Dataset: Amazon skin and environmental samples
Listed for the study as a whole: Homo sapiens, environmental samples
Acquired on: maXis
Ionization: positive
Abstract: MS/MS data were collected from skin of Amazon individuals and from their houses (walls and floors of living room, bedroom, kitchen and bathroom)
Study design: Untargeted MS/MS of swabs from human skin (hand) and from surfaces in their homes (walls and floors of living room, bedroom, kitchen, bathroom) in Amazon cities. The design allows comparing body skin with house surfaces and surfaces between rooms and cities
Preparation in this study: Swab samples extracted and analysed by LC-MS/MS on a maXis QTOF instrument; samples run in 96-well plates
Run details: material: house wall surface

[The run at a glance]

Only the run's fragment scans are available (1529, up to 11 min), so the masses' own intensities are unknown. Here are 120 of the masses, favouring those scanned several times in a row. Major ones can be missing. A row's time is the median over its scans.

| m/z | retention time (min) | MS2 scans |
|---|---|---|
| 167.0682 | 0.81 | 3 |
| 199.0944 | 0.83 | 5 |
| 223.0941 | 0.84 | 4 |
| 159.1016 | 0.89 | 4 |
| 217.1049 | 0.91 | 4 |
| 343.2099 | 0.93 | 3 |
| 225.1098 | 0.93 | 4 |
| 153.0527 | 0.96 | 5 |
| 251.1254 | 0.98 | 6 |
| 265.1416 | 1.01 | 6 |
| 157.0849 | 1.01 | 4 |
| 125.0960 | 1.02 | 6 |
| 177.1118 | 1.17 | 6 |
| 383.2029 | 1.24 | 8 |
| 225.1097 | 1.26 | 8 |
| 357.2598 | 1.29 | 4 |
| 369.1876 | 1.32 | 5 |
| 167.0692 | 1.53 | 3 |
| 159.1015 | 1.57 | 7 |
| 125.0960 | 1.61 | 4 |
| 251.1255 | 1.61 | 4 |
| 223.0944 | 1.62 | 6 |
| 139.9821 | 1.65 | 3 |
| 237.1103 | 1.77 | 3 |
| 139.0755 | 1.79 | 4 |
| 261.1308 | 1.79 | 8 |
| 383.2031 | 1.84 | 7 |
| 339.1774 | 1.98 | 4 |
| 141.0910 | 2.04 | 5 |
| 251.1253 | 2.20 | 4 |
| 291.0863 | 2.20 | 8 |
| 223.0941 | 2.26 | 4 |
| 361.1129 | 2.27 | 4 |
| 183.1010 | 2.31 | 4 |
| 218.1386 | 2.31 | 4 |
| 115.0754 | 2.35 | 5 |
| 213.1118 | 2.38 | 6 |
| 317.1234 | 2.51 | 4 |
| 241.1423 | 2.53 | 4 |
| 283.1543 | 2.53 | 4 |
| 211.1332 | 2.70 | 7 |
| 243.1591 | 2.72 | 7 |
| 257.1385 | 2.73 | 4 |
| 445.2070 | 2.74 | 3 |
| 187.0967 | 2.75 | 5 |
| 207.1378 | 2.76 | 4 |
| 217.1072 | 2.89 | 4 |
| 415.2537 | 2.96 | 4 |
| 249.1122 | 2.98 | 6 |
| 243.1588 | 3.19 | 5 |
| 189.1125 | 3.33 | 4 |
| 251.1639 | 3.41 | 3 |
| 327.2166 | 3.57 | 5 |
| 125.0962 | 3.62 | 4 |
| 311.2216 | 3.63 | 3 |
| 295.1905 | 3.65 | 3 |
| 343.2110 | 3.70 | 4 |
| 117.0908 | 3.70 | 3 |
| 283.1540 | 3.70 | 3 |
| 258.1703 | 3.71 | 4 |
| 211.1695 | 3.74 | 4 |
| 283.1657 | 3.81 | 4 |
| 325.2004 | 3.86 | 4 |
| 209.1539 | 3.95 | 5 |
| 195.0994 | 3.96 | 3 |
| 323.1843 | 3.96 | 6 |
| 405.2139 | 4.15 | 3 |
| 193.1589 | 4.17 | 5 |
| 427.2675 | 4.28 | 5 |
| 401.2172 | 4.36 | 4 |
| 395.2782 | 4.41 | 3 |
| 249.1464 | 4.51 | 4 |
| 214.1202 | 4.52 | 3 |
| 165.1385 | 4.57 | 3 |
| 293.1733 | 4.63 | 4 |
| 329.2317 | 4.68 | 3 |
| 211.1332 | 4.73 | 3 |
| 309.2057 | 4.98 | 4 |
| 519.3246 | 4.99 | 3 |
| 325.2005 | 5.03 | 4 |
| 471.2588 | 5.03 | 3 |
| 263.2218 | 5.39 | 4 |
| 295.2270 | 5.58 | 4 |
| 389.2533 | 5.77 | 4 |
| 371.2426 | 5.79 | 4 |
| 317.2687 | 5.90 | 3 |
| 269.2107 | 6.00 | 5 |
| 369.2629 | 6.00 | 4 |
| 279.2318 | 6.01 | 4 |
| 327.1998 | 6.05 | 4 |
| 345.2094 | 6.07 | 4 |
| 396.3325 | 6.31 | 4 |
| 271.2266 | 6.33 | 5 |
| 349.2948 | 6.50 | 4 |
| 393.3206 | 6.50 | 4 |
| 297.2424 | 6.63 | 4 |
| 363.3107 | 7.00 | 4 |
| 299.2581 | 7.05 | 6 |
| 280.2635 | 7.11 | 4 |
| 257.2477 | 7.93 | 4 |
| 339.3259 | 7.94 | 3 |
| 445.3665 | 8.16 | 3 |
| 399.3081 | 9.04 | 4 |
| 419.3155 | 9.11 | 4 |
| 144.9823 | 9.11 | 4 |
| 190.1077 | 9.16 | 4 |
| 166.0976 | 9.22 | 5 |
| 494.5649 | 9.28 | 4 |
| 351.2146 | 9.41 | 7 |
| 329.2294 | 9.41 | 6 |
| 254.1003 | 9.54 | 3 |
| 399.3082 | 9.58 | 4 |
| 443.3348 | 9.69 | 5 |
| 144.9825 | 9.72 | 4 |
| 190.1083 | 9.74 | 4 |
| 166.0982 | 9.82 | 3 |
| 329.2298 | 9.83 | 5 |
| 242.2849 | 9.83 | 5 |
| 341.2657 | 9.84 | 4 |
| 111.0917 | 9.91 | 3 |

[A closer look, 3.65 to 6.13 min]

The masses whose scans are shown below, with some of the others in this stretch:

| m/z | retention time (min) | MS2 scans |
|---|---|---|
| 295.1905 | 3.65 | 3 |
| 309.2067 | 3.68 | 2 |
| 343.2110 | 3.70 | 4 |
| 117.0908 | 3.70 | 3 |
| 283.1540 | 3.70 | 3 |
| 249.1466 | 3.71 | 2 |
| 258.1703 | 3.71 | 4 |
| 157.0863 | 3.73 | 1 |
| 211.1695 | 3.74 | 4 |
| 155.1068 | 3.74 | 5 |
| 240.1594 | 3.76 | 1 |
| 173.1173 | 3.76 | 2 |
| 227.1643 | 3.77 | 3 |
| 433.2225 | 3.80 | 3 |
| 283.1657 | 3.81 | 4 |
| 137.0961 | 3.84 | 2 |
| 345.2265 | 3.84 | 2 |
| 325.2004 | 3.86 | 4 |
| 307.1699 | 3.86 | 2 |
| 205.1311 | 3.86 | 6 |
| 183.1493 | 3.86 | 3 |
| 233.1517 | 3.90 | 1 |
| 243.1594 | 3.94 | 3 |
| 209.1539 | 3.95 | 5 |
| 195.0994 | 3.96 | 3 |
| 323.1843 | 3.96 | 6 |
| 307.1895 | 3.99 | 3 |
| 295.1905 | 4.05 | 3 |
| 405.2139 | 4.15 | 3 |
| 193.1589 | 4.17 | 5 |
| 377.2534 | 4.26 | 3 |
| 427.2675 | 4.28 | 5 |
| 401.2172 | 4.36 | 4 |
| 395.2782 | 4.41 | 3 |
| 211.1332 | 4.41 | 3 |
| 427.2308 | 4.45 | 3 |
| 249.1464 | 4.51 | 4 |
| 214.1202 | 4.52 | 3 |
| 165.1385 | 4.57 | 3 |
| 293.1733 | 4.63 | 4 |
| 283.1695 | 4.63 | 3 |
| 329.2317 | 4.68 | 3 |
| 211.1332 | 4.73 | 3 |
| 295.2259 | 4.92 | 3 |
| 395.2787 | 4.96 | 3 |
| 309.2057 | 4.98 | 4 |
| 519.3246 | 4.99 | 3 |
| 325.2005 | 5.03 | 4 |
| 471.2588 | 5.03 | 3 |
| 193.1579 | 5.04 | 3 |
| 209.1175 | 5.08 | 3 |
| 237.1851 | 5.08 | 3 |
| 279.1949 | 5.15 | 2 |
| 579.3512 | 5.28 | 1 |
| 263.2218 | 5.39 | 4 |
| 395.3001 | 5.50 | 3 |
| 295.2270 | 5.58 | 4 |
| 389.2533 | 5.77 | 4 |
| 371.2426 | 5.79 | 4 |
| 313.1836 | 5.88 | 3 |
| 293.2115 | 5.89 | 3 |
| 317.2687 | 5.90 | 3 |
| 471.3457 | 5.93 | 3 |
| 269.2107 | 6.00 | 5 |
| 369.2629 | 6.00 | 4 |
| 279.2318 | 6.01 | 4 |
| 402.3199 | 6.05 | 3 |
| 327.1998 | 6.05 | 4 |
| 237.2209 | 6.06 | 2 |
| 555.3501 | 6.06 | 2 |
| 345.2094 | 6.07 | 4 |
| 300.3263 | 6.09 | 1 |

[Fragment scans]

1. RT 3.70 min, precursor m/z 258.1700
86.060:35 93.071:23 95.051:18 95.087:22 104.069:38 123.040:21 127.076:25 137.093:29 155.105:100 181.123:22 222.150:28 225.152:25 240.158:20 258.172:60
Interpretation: Best ion formula, uncertain: C13H24NO4+. A better scan would help confirm this. Some main peaks are unassigned, so the spectrum may be mixed.

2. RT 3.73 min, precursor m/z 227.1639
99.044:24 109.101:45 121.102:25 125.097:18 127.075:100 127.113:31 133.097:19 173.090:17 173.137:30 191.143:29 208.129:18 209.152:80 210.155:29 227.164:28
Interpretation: Composition C13H23O3+; not identified further.

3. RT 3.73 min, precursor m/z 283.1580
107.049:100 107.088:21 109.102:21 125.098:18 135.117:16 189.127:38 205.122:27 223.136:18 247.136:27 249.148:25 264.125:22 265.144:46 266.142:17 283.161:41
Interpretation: Neutral losses: 2 H2O to 247.136, C2H4O2 to 223.136. By mass alone: 135.117 C10H15+.

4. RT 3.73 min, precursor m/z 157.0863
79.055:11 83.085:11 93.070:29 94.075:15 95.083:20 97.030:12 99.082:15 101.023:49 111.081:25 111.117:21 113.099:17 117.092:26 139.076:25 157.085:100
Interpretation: Composition C8H13O3+; not identified further.

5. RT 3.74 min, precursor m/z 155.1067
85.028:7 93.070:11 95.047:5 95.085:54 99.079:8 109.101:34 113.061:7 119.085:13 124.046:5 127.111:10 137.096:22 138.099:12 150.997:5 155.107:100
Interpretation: C9H15O2+; most likely C9H14O2 as [M+H]+. No structure assigned.
Candidates for C9H14O2 [M+H]+, with the chance of each: 5-pent-1-enyloxolan-2-one, CCCC=CC1CCC(=O)O1, p=7% | 5-(3-methylbut-1-enyl)oxolan-2-one, CC(C)C=CC1CCC(=O)O1, p=4% | other, p=89%
Peak assignments: 85.028 C4H5O2+ (C5H10 lost) | 93.070 C7H9+ (C2H6O2 lost) | 95.085 C7H11+ (C2H4O2 lost) | 109.101 C8H13+ (CH2O2 lost) | 113.061 C6H9O2+ (C3H6 lost) | 119.085 C9H11+ (2 H2O lost) | 127.111 C8H15O+ (CO lost) | 137.096 C9H13O+ (H2O lost) | 155.107 C9H15O2+ (precursor)

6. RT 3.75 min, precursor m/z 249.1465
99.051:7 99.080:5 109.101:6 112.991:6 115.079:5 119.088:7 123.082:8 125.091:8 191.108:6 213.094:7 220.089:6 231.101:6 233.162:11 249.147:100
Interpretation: Best ion formula, uncertain: C13H22NaO3+. A better scan would help confirm this.

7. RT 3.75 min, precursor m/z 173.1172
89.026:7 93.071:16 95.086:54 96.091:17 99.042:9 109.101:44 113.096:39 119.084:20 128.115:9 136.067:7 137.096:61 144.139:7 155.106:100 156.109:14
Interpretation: C9H17O3+; most likely C9H16O3 as [M+H]+. No structure assigned.
Peak assignments: 93.071 C7H9+ | 95.086 C7H11+ (C2H6O3 lost) | 109.101 C8H13+ (CH2O2 + H2O lost) | 113.096 C7H13O+ (C2H4O2 lost) | 137.096 C9H13O+ (2 H2O lost) | 155.106 C9H15O2+ (H2O lost)

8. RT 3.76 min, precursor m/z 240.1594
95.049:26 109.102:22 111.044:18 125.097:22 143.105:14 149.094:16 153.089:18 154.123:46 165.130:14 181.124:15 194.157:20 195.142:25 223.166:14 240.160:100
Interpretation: C13H22NO3+; most likely C13H21NO3 as [M+H]+. No structure assigned.

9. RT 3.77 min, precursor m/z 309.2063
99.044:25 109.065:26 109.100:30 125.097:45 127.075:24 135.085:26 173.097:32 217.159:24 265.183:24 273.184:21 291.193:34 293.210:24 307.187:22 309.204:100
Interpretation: Composition C18H29O4+; not identified further.

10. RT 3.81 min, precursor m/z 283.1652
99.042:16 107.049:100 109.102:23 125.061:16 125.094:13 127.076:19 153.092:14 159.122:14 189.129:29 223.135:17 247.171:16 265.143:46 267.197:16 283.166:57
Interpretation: Best ion formula, uncertain: C17H24NaO2+. A better scan would help confirm this.

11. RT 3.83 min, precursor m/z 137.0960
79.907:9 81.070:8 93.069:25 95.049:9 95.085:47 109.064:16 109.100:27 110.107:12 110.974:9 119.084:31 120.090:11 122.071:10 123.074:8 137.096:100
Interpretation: Composition C9H13O+; not identified further. A better scan would help confirm this.

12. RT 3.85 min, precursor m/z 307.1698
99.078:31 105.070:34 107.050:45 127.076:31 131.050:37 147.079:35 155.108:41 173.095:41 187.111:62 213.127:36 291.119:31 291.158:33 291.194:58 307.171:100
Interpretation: Best ion formula, uncertain: C21H23O2+.

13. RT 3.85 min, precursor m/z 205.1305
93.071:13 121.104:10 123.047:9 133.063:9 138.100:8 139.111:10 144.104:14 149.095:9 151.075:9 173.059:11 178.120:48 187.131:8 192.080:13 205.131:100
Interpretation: Best ion formula, uncertain: C10H18N2NaO+. A better scan would help confirm this.

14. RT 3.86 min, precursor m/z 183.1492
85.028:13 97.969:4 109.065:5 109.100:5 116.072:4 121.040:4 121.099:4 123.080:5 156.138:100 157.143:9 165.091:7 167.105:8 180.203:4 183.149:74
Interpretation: C10H19N2O+; most likely C10H18N2O as [M+H]+. No structure assigned.
Peak assignments: 109.065 C7H9O+ (C3H10N2 lost) | 109.100 C8H13+ (C2H6N2O lost) | 123.080 C8H11O+ (C2H8N2 lost) | 156.138 C9H18NO+ (HCN lost) | 183.149 C10H19N2O+ (precursor)

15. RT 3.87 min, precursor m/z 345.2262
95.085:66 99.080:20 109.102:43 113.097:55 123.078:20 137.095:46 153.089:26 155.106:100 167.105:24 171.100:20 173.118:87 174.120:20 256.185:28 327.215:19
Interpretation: Elutes with scan 7, and together they fit one molecule, C9H16O3, as [M+H]+ there and [2M+H]+ here. So this ion is probably C18H33O6+.
Peak assignments: 95.085 C7H11+ | 99.080 C6H11O+ | 109.102 C8H13+ | 113.097 C7H13O+ | 137.095 C9H13O+ | 155.106 C9H15O2+ (C9H18O4 lost) | 171.100 C9H15O3+ (C9H18O3 lost) | 173.118 C9H17O3+ (C9H16O3 lost) | 327.215 C18H31O5+ (H2O lost)

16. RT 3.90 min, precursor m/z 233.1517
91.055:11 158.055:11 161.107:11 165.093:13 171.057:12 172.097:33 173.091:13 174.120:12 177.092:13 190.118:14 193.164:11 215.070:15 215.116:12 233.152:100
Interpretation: Composition C13H22NaO2+; not identified further. Another ion of the same compound would help confirm this. Some main peaks are unassigned, so the spectrum may be mixed.

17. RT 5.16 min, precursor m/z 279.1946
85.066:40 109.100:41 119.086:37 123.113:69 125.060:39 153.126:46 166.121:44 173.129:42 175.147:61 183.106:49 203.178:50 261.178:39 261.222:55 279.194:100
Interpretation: Composition C17H27O3+; not identified further. A better scan would help confirm this. Some main peaks are unassigned, so the spectrum may be mixed.

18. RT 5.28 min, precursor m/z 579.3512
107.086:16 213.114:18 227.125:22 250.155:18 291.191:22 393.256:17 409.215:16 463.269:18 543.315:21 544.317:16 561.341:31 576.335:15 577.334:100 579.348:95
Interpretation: Neutral losses: H2O to 561.341. By mass alone: 107.086 C8H11+.

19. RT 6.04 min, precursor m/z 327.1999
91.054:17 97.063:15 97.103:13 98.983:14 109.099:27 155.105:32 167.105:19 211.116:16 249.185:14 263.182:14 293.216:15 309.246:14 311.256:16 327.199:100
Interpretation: Best ion formula, uncertain: C18H31O3S+.

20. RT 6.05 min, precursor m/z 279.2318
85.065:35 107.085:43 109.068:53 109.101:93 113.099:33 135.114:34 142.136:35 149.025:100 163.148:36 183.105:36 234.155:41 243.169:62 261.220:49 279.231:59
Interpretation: Best ion formula, uncertain: C18H31O2+. Some main peaks are unassigned, so the spectrum may be mixed.

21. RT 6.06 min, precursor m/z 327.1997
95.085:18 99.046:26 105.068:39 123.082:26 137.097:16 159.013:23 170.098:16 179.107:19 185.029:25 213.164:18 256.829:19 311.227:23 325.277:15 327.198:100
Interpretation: Best ion formula, uncertain: C18H31O3S+. A better scan would help confirm this. Some main peaks are unassigned, so the spectrum may be mixed.

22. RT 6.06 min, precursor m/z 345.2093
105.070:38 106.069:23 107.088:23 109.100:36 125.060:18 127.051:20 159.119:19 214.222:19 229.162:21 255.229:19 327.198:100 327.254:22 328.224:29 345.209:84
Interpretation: Best ion formula, uncertain: C18H33O4S+. May be an in-source fragment.

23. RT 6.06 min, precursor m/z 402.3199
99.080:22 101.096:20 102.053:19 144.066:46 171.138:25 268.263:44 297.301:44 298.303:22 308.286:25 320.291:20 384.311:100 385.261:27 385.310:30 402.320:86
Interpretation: Best ion formula, uncertain: C22H44NO5+. A better scan would help confirm this.

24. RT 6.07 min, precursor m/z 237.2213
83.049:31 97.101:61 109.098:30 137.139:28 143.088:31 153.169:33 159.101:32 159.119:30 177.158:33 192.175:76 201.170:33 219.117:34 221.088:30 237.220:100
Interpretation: Best ion formula, uncertain: C16H29O+. Some main peaks are unassigned, so the spectrum may be mixed.

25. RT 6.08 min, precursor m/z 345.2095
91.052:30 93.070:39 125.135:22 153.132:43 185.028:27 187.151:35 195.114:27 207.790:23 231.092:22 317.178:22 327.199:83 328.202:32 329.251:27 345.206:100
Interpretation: Neutral losses: H2O to 327.199, C2H4 to 317.178. By mass alone: 93.070 C7H9+.

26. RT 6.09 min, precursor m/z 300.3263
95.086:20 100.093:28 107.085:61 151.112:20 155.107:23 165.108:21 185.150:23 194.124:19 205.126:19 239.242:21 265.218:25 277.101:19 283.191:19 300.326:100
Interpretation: By mass alone: 95.086 C7H11+.

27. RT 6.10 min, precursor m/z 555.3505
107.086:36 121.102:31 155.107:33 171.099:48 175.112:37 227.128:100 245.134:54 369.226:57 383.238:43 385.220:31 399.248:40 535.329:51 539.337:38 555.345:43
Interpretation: By mass alone: 155.107 C9H15O2+, 121.102 C9H13+, 107.086 C8H11+.

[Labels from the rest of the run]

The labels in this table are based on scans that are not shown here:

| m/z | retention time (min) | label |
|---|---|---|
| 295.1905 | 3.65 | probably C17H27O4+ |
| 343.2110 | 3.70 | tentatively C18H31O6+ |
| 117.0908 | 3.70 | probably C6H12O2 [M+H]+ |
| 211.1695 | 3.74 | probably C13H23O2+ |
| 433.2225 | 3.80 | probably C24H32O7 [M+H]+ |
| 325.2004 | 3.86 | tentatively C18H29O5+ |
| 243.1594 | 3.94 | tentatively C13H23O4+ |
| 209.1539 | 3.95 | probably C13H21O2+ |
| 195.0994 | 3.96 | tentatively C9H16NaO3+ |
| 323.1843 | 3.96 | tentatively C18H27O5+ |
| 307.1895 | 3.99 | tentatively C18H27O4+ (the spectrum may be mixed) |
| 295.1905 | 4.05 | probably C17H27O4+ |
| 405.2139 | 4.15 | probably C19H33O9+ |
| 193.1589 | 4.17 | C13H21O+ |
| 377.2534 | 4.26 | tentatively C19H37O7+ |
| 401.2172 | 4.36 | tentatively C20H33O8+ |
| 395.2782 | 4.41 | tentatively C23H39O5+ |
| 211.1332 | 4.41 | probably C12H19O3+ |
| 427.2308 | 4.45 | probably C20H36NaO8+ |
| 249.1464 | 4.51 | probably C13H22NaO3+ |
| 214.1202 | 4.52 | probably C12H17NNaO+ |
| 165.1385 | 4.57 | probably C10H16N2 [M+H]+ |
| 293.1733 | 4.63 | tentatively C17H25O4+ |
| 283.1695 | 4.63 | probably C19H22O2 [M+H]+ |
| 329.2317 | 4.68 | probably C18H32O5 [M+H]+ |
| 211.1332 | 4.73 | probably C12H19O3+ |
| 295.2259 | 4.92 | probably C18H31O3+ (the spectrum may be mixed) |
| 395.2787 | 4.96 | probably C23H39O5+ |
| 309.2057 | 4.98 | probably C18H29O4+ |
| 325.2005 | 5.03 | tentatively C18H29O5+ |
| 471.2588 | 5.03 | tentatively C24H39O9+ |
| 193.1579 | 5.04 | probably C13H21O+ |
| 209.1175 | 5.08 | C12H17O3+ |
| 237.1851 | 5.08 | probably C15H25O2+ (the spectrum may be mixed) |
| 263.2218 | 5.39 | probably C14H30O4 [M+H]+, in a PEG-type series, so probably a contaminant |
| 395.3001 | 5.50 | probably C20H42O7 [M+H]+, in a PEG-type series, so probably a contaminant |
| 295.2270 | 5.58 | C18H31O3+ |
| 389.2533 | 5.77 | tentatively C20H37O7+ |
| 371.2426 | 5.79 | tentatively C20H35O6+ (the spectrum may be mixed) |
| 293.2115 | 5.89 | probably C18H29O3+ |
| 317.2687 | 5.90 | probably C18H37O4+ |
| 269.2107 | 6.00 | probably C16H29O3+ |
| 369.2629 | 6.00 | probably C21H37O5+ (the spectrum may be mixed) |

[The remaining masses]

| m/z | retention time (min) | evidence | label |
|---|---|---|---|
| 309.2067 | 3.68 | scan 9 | probably C18H29O4+ |
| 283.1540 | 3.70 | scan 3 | not assigned |
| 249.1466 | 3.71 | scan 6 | tentatively C13H22NaO3+ |
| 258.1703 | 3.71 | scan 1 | tentatively C13H24NO4+ (the spectrum may be mixed) |
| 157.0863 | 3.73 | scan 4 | probably C8H13O3+ |
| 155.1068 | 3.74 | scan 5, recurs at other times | probably C9H14O2 [M+H]+ (perhaps background, or a peak's tail) |
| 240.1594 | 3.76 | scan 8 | probably C13H21NO3 [M+H]+ |
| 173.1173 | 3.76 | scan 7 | probably C9H16O3 [M+H]+ |
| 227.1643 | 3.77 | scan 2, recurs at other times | probably C13H23O3+ (perhaps background, or a peak's tail) |
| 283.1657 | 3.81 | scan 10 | tentatively C17H24NaO2+ |
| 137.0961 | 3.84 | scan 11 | probably C9H13O+ |
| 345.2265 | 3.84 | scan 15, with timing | probably [2M+H]+ of the molecule that gives 173.1173 (C9H16O3) |
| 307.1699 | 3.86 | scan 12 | tentatively C21H23O2+ |
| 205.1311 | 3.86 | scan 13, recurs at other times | tentatively C10H18N2NaO+ (perhaps background, or a peak's tail) |
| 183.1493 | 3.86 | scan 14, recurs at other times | probably C10H18N2O [M+H]+ (perhaps background, or a peak's tail) |
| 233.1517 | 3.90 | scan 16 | probably C13H22NaO2+ (the spectrum may be mixed) |
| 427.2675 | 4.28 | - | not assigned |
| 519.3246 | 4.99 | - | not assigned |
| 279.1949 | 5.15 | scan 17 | probably C17H27O3+ (the spectrum may be mixed) |
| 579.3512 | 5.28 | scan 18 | not assigned |
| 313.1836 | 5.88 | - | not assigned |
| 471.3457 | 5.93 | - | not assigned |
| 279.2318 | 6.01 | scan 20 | tentatively C18H31O2+ (the spectrum may be mixed) |
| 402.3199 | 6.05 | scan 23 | tentatively C22H44NO5+ |
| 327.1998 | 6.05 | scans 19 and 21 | tentatively C18H31O3S+ |
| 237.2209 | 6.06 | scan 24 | tentatively C16H29O+ (the spectrum may be mixed) |
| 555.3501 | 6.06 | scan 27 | not assigned |
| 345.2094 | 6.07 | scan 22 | tentatively C18H33O4S+ |
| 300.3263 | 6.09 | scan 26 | not assigned |

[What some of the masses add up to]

- At 3.76 min, 2 masses probably come from one molecule, C9H16O3: 173.1173 [M+H]+ and 345.2265 [2M+H]+.